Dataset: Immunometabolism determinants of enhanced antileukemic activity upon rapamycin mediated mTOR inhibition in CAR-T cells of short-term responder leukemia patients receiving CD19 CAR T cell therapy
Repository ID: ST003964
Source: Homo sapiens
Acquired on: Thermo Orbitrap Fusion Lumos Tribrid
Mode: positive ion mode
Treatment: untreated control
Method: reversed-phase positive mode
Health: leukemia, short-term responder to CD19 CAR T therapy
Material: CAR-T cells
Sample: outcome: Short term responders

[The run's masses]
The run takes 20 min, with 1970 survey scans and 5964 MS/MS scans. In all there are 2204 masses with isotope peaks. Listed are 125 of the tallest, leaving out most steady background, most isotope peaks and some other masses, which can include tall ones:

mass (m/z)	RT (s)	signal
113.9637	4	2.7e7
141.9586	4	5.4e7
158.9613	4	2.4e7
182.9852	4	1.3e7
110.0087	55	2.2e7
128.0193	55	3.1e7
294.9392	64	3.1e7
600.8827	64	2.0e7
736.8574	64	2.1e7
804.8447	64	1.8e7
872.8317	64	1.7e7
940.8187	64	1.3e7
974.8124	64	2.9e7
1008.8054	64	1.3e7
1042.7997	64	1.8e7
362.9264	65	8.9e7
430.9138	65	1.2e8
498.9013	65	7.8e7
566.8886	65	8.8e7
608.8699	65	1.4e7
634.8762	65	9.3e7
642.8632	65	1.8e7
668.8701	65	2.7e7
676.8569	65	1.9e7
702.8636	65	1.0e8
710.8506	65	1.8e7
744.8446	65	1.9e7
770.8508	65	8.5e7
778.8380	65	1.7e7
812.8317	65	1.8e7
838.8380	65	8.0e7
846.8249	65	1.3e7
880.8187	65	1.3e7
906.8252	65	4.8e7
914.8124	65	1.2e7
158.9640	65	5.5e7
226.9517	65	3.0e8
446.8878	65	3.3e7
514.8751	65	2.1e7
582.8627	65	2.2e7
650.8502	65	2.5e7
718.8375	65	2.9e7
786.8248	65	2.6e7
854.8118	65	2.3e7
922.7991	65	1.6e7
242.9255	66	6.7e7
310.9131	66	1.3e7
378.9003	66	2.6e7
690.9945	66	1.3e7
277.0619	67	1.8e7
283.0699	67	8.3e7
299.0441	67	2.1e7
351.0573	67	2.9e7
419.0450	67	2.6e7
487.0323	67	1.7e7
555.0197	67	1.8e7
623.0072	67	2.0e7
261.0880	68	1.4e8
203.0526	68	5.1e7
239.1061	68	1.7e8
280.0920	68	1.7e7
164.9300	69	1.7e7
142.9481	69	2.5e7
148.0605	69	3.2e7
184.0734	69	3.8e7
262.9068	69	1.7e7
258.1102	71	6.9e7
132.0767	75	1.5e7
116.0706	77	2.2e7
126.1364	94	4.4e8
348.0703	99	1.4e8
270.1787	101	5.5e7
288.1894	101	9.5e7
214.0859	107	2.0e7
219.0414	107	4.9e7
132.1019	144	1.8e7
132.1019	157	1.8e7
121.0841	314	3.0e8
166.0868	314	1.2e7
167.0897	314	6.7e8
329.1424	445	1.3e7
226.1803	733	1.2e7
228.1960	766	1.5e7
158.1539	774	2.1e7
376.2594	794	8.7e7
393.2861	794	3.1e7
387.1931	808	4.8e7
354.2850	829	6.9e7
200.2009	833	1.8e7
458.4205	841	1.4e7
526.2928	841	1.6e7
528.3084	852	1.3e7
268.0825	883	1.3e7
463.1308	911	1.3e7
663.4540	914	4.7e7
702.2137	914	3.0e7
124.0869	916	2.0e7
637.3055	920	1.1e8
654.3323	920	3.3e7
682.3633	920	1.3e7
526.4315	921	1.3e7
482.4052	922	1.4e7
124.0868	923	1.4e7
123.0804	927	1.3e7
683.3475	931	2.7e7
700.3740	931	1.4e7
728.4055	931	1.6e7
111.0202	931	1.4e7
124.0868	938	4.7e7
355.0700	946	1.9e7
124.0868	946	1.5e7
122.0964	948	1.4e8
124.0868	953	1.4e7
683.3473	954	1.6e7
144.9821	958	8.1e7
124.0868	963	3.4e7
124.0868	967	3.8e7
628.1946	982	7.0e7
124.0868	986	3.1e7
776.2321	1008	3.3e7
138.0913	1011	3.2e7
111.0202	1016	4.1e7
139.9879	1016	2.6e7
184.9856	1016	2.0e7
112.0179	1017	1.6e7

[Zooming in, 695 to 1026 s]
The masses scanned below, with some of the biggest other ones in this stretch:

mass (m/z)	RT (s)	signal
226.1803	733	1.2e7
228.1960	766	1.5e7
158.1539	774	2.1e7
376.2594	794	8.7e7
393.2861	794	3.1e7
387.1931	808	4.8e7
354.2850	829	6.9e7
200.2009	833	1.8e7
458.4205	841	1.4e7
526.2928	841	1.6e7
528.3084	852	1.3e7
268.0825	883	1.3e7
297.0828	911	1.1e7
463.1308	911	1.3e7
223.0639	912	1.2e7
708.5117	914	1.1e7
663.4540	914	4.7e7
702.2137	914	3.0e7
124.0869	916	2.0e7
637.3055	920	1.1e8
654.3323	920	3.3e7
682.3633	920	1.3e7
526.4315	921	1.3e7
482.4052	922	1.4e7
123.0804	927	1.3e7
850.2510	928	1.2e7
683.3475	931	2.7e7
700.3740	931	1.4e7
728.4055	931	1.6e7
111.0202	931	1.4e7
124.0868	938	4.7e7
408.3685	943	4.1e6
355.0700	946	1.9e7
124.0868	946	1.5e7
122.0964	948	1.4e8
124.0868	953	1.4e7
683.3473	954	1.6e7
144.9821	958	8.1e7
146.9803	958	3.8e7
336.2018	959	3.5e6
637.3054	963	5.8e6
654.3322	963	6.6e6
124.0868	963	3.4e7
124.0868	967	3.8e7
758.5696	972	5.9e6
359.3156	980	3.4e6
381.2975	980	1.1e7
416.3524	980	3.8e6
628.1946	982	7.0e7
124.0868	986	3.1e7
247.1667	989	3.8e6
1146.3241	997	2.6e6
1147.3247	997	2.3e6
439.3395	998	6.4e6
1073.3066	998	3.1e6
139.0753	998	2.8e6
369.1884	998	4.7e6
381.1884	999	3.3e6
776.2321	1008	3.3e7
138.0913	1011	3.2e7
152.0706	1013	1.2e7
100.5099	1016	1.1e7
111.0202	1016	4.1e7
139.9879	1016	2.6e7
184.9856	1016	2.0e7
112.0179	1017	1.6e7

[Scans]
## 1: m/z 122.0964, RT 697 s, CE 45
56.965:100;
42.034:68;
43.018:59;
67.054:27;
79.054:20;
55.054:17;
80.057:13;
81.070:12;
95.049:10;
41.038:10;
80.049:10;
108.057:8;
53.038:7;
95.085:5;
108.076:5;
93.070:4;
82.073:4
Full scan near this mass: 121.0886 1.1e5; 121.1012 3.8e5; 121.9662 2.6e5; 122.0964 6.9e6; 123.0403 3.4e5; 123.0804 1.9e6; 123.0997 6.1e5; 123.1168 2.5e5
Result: Tentative composition C8H12N+. Some main peaks are unassigned, so the spectrum may be mixed.

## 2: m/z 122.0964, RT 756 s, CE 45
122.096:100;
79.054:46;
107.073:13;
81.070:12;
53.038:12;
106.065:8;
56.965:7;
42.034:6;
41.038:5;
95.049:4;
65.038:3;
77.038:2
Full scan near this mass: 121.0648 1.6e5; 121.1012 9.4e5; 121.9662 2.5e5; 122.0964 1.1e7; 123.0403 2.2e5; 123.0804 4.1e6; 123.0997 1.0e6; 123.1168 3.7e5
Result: C8H12N+; most likely C8H11N as [M+H]+. No structure assigned. Class: Pyridines and derivatives.
Annotated peaks: 41.038 C3H5+ (loss of C5H7N); 42.034 C2H4N+ (loss of C6H8); 53.038 C4H5+ (loss of C4H7N); 65.038 C5H5+ (loss of C3H7N); 77.038 C6H5+ (loss of C2H7N); 79.054 C6H7+ (loss of C2H5N); 81.070 C6H9+ (loss of C2H3N); 106.065 C7H8N+ (loss of CH4); 107.073 C7H9N+•; 122.096 C8H12N+ (precursor)
Ranked candidates for C8H11N [M+H]+: 2,4,6-Trimethylpyridine, Cc1cc(C)nc(C)c1: 57%; 2,3,6-trimethylpyridine, Cc1ccc(C)c(C)n1: 5%; none of these: 38%

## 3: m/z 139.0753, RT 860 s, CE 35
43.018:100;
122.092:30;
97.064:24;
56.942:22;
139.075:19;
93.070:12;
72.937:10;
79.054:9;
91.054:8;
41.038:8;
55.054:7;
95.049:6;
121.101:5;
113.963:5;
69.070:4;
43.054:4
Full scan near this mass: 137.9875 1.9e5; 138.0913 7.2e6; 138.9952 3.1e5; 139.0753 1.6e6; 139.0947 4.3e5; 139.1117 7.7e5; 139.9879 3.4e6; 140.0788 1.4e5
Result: C8H11O2+; most likely C8H10O2 as [M+H]+. No structure assigned. The spectrum may be mixed.
Annotated peaks: 41.038 C3H5+ (loss of C5H6O2); 43.018 C2H3O+ (loss of C6H8O); 43.054 C3H7+ (loss of C5H4O2); 55.054 C4H7+ (loss of C4H4O2); 69.070 C5H9+ (loss of C3H2O2); 79.054 C6H7+ (loss of C2H4O2); 91.054 C7H7+ (loss of CH4O2); 93.070 C7H9+ (loss of CH2O2); 95.049 C6H7O+ (loss of C2H4O); 97.064 C6H9O+ (loss of C2H2O); 139.075 C8H11O2+ (precursor)
Ranked candidates for C8H10O2 [M+H]+: 3-Acetyl-2,5-dimethylfuran, CC(=O)c1cc(C)oc1C: 36%; 2-Acetyl-3,5-dimethylfuran, CC(=O)c1oc(C)cc1C: 4%; 1-(4-methylfuran-2-yl)propan-2-one, CC(=O)Cc1cc(C)co1: 3%; none of these: 57%

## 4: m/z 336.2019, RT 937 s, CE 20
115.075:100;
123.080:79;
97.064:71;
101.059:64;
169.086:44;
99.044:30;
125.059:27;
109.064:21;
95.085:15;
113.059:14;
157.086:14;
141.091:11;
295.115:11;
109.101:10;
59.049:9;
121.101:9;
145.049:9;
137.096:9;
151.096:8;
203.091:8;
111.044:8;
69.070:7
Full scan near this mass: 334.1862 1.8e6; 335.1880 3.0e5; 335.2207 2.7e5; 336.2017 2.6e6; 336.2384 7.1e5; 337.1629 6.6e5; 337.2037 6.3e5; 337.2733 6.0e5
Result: C15H30NO7+; most likely C15H26O7 as [M+NH4]+. No structure assigned.
Annotated peaks: 59.049 C3H7O+; 69.070 C5H9+; 95.085 C7H11+; 97.064 C6H9O+; 99.044 C5H7O2+; 101.059 C5H9O2+; 109.064 C7H9O+; 109.101 C8H13+; 111.044 C6H7O2+; 113.059 C6H9O2+; 115.075 C6H11O2+; 121.101 C9H13+; 123.080 C8H11O+; 125.059 C7H9O2+; 137.096 C9H13O+; 141.091 C8H13O2+; 145.049 C6H9O4+; 151.096 C6H15O4+; 157.086 C8H13O3+; 169.086 C9H13O3+; 203.091 C9H15O5+

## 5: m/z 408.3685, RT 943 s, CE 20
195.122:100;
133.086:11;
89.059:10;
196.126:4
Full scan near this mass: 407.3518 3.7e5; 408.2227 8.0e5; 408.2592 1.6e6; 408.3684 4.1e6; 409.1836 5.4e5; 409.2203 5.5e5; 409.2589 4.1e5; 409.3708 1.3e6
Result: C22H50NO5+; most likely C22H46O5 as [M+NH4]+. No structure assigned. Class: Organooxygen compounds. This scan alone may not settle the call.
Annotated peaks: 195.122 C8H19O5+
Ranked candidates for C22H46O5 [M+NH4]+: 2-[2-[2-(2-tetradecoxyethoxy)ethoxy]ethoxy]ethanol, CCCCCCCCCCCCCCOCCOCCOCCOCCO: 24%; none of these: 76%

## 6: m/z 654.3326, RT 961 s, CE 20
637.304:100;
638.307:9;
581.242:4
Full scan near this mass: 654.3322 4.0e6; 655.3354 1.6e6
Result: Mass differences fit NH3 to 637.304. Formula candidates: C42H44N3O4+, score 0.73; C39H45FN3O5+, score 0.09. Top candidate: [M+NH4]+ of C42H40N2O4. If C42H44N3O4+: fragment formulas: 637.304 C42H41N2O4+, 581.242 C38H33N2O4+.

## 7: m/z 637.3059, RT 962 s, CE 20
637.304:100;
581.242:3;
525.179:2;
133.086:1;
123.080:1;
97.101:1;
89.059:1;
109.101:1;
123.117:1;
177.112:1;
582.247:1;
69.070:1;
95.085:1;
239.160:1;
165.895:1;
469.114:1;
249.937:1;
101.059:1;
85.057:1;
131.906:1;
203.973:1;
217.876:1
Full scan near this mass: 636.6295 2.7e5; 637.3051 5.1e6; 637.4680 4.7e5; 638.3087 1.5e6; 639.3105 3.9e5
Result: Mass differences fit C4H8 to 581.242. By mass alone: 133.086 C6H13O3+, 123.117 C9H15+, 123.080 C8H11O+, 109.101 C8H13+, 101.059 C5H9O2+, 97.101 C7H13+, 95.085 C7H11+, 89.059 C4H9O2+, 69.070 C5H9+.

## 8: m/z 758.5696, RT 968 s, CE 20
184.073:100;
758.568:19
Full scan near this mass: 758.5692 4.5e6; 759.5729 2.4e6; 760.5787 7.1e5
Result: C42H81NO8P+; most likely C42H80NO8P as [M+H]+. No structure assigned. Class: Glycerophospholipids. This scan alone may not settle the call.
Annotated peaks: 184.073 C5H15NO4P+; 758.568 C42H81NO8P+ (precursor)

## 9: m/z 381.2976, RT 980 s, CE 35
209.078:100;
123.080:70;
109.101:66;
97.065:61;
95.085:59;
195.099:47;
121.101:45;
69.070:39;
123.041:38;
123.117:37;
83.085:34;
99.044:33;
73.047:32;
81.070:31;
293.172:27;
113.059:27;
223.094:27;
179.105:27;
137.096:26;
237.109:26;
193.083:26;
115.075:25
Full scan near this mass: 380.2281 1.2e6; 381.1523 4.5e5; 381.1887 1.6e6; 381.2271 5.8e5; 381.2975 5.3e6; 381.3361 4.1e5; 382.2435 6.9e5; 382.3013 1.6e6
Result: The ion is C21H42NaO4+. Another ion of the same compound would help confirm this.
Annotated peaks: 69.070 C5H9+; 81.070 C6H9+; 83.085 C6H11+; 95.085 C7H11+; 97.065 C6H9O+; 99.044 C5H7O2+; 109.101 C8H13+; 113.059 C6H9O2+; 115.075 C6H11O2+; 121.101 C9H13+; 123.041 C5H8NaO2+; 123.080 C8H11O+; 123.117 C9H15+; 137.096 C9H13O+; 179.105 C9H16NaO2+; 195.099 C9H16NaO3+

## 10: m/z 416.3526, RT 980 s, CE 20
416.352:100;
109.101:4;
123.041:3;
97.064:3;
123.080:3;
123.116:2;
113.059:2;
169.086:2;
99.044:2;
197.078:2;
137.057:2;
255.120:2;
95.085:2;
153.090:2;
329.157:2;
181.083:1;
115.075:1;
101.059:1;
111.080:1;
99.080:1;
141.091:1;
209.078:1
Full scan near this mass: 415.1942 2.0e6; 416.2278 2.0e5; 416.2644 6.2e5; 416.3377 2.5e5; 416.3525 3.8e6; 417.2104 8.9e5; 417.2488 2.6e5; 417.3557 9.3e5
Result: By mass alone: 169.086 C9H13O3+, 141.091 C8H13O2+, 123.116 C9H15+, 123.080 C8H11O+, 115.075 C6H11O2+, 113.059 C6H9O2+, 111.080 C7H11O+, 109.101 C8H13+, 101.059 C5H9O2+, 99.080 C6H11O+, 99.044 C5H7O2+, 97.064 C6H9O+, 95.085 C7H11+.

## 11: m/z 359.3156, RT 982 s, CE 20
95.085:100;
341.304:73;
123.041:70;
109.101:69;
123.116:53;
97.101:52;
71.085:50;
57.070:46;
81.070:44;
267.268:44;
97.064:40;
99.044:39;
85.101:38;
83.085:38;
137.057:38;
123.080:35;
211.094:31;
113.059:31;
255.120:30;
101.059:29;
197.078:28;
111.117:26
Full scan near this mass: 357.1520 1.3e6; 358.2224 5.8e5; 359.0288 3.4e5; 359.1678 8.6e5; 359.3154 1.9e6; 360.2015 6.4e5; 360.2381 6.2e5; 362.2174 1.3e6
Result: Likely the lipid MG 18:0 (C21H42O4, [M+H]+).
Annotated peaks: 57.070 C4H9+; 71.085 C5H11+; 81.070 C6H9+; 83.085 C6H11+; 85.101 C6H13+; 95.085 C7H11+; 97.064 C6H9O+; 97.101 C7H13+; 99.044 C5H7O2+; 101.059 C5H9O2+; 109.101 C8H13+; 111.117 C8H15+; 113.059 C6H9O2+; 123.080 C8H11O+; 123.116 C9H15+; 267.268 C18H35O+ (loss of C3H8O3); 341.304 C21H41O3+ (loss of H2O)

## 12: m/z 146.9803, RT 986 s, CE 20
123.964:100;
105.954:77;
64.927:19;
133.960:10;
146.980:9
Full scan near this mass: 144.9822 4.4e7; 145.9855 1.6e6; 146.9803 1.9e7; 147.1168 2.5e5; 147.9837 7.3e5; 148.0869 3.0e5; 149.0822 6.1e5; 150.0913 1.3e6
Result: Likely inorganic or metal-containing ion.

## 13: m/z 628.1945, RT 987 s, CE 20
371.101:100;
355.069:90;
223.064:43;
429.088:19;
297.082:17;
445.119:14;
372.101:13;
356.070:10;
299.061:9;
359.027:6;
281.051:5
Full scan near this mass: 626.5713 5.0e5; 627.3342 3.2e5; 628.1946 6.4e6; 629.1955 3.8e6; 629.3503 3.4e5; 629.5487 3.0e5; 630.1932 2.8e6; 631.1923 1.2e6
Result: Likely siloxane background ion.

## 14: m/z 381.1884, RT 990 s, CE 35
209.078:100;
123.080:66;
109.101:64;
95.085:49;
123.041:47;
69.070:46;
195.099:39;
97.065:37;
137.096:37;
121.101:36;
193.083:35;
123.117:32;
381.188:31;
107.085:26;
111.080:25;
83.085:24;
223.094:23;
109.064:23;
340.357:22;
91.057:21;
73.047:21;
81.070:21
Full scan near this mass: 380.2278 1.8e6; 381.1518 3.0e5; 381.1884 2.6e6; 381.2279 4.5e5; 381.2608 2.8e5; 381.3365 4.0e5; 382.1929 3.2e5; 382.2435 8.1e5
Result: C18H30NaO7+; most likely C18H30O7 as [M+Na]+. No structure assigned.
Annotated peaks: 69.070 C5H9+; 81.070 C6H9+; 83.085 C6H11+; 95.085 C7H11+; 97.065 C6H9O+; 107.085 C8H11+; 109.064 C7H9O+; 109.101 C8H13+; 111.080 C7H11O+; 121.101 C9H13+; 123.041 C5H8NaO2+; 123.080 C8H11O+; 123.117 C9H15+; 137.096 C9H13O+; 193.083 C9H14NaO3+; 195.099 C9H16NaO3+; 209.078 C9H14NaO4+; 223.094 C10H16NaO4+; 381.188 C18H30NaO7+ (precursor)

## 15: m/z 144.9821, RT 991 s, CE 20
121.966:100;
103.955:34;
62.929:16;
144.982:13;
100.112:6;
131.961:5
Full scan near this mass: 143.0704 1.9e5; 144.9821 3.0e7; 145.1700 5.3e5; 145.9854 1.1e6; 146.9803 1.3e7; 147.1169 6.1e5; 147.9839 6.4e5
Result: Likely inorganic or metal-containing ion.

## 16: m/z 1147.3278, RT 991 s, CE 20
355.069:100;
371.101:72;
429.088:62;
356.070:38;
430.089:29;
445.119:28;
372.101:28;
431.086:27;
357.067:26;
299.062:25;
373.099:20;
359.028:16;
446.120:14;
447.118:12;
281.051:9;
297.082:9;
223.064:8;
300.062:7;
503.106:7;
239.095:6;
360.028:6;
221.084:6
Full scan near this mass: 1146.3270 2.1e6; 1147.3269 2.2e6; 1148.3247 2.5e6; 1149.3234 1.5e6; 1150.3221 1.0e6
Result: Likely siloxane background ion.

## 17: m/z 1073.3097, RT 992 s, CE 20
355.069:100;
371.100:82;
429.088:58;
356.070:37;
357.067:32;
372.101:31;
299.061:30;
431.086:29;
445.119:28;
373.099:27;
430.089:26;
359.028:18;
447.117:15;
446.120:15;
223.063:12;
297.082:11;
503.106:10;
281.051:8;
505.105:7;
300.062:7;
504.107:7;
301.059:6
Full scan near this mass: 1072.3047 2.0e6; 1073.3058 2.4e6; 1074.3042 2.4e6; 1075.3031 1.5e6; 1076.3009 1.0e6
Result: Likely siloxane background ion.

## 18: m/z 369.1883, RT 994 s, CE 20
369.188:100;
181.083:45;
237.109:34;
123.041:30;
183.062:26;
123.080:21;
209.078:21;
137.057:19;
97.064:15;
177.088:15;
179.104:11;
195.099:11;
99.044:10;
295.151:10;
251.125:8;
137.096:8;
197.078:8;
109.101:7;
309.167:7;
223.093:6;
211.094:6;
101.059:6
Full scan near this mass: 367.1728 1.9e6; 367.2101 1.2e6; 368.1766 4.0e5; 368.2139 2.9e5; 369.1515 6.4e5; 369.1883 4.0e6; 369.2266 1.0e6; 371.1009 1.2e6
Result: C17H30NaO7+; most likely C17H30O7 as [M+Na]+. No structure assigned.
Annotated peaks: 97.064 C6H9O+; 99.044 C5H7O2+; 101.059 C5H9O2+; 109.101 C8H13+; 123.041 C5H8NaO2+; 123.080 C8H11O+; 137.057 C6H10NaO2+; 137.096 C9H13O+; 177.088 C9H14NaO2+; 179.104 C9H16NaO2+; 181.083 C8H14NaO3+; 183.062 C7H12NaO4+; 195.099 C9H16NaO3+; 197.078 C8H14NaO4+; 209.078 C9H14NaO4+; 211.094 C9H16NaO4+; 223.093 C10H16NaO4+; 237.109 C11H18NaO4+; 251.125 C12H20NaO4+; 295.151 C14H24NaO5+ (loss of C3H6O2); 309.167 C15H26NaO5+ (loss of C2H4O2); 369.188 C17H30NaO7+ (precursor)

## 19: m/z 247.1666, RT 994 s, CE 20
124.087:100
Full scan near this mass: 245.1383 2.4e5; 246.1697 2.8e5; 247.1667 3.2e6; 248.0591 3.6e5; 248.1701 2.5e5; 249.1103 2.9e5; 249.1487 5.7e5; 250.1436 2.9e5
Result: Tentative composition C12H19N6+.
Annotated peaks: 124.087 C6H10N3+

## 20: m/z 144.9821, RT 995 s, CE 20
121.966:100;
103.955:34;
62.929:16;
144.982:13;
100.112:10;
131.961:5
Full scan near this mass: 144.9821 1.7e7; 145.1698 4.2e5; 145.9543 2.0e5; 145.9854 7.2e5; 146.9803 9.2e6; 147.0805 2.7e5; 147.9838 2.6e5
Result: Likely inorganic or metal-containing ion.

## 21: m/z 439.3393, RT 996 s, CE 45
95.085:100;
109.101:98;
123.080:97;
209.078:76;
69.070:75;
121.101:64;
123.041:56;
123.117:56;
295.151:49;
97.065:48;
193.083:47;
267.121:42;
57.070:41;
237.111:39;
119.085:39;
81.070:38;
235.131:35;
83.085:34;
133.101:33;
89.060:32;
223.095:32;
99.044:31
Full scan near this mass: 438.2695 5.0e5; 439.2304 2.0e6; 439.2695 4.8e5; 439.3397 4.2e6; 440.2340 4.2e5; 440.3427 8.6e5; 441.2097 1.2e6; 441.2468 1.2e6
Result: By mass alone: 133.101 C10H13+, 123.117 C9H15+, 123.080 C8H11O+, 121.101 C9H13+, 119.085 C9H11+, 109.101 C8H13+, 99.044 C5H7O2+, 97.065 C6H9O+, 95.085 C7H11+, 89.060 C4H9O2+, 83.085 C6H11+, 81.070 C6H9+, 69.070 C5H9+, 57.070 C4H9+.

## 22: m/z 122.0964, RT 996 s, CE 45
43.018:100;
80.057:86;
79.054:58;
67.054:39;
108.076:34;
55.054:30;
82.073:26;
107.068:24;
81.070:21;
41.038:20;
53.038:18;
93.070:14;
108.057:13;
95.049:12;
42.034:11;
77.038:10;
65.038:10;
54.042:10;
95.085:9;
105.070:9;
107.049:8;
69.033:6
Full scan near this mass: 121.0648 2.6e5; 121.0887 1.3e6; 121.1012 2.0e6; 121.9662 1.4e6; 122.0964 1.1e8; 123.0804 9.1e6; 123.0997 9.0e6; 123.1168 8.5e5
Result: Tentative composition C8H12N+. Some main peaks are unassigned, so the spectrum may be mixed.

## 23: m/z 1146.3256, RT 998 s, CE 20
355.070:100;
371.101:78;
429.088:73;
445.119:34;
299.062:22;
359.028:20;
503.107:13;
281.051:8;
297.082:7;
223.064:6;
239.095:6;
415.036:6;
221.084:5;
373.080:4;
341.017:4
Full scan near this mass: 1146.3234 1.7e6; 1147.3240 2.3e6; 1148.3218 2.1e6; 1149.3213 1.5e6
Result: Likely siloxane background ion.

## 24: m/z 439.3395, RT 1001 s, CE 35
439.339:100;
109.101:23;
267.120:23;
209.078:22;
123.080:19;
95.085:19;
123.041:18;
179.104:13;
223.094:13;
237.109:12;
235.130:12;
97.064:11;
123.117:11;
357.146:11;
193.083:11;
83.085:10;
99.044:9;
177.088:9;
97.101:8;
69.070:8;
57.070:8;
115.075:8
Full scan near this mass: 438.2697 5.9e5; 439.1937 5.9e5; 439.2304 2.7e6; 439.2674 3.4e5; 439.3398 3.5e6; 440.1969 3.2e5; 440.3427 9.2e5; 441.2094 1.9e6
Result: By mass alone: 123.117 C9H15+, 123.080 C8H11O+, 115.075 C6H11O2+, 109.101 C8H13+, 99.044 C5H7O2+, 97.101 C7H13+, 97.064 C6H9O+, 95.085 C7H11+, 83.085 C6H11+, 69.070 C5H9+, 57.070 C4H9+. The spectrum may be mixed.

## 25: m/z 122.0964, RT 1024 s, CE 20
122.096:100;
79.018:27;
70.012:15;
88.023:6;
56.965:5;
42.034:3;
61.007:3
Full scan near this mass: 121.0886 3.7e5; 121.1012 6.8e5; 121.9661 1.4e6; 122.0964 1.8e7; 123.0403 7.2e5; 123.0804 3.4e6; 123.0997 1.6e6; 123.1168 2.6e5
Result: The ion is C8H12N+. This scan alone may not settle the call.

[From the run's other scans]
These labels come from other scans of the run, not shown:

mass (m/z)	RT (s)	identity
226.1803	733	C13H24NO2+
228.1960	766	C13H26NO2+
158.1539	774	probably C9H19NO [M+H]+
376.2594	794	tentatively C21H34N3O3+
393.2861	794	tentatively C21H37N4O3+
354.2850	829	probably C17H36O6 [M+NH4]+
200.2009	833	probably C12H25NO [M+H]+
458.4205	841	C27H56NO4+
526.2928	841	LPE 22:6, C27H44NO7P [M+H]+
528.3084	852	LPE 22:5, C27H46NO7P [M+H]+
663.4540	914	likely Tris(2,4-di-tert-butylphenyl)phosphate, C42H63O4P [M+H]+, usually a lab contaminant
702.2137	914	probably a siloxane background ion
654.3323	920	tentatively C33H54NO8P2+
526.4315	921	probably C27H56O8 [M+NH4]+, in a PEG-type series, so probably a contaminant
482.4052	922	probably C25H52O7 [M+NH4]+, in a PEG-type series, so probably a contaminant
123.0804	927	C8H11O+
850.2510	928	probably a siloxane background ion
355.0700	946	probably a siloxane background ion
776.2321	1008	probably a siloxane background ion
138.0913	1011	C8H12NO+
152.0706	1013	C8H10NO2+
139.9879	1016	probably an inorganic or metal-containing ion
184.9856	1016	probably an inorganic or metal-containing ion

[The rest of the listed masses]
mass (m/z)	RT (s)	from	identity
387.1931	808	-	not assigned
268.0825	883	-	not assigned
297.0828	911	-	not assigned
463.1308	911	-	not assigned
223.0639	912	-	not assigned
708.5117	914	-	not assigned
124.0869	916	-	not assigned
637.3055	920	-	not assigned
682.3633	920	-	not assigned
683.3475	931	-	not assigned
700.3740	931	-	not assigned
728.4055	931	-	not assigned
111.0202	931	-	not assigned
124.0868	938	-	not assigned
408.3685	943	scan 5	probably C22H46O5 [M+NH4]+, in a PEG-type series, so probably a contaminant
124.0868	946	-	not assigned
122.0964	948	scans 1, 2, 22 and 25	probably C8H11N [M+H]+
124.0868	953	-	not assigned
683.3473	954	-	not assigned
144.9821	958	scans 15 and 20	probably an inorganic or metal-containing ion
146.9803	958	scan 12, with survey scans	probably an isotope peak of 144.9821
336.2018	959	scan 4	probably C15H26O7 [M+NH4]+
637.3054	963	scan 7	not assigned
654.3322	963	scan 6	not assigned
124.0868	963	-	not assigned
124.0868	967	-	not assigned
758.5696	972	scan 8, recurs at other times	probably C42H80NO8P [M+H]+ (perhaps background, or a peak's tail)
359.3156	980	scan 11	likely MG 18:0, C21H42O4 [M+H]+
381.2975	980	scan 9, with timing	probably [M+Na]+ of the molecule that gives 359.3156 (likely MG 18:0)
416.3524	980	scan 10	not assigned
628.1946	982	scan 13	probably a siloxane background ion
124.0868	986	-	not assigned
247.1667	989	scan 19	tentatively C12H19N6+
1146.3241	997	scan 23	probably a siloxane background ion
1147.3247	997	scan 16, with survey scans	probably an isotope peak of 1146.3241
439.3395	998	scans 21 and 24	not assigned
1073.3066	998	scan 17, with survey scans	probably an isotope peak of 1072.3058
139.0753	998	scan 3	probably C8H10O2 [M+H]+ (the spectrum may be mixed)
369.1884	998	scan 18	probably C17H30O7 [M+Na]+, in a PEG-type series, so probably a contaminant
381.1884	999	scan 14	probably C18H30O7 [M+Na]+, in a PEG-type series, so probably a contaminant
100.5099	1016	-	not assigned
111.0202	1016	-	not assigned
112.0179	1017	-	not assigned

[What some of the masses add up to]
- At 980 s, 2 masses probably come from one molecule, likely MG 18:0 (C21H42O4): 359.3156 [M+H]+ and 381.2975 [M+Na]+.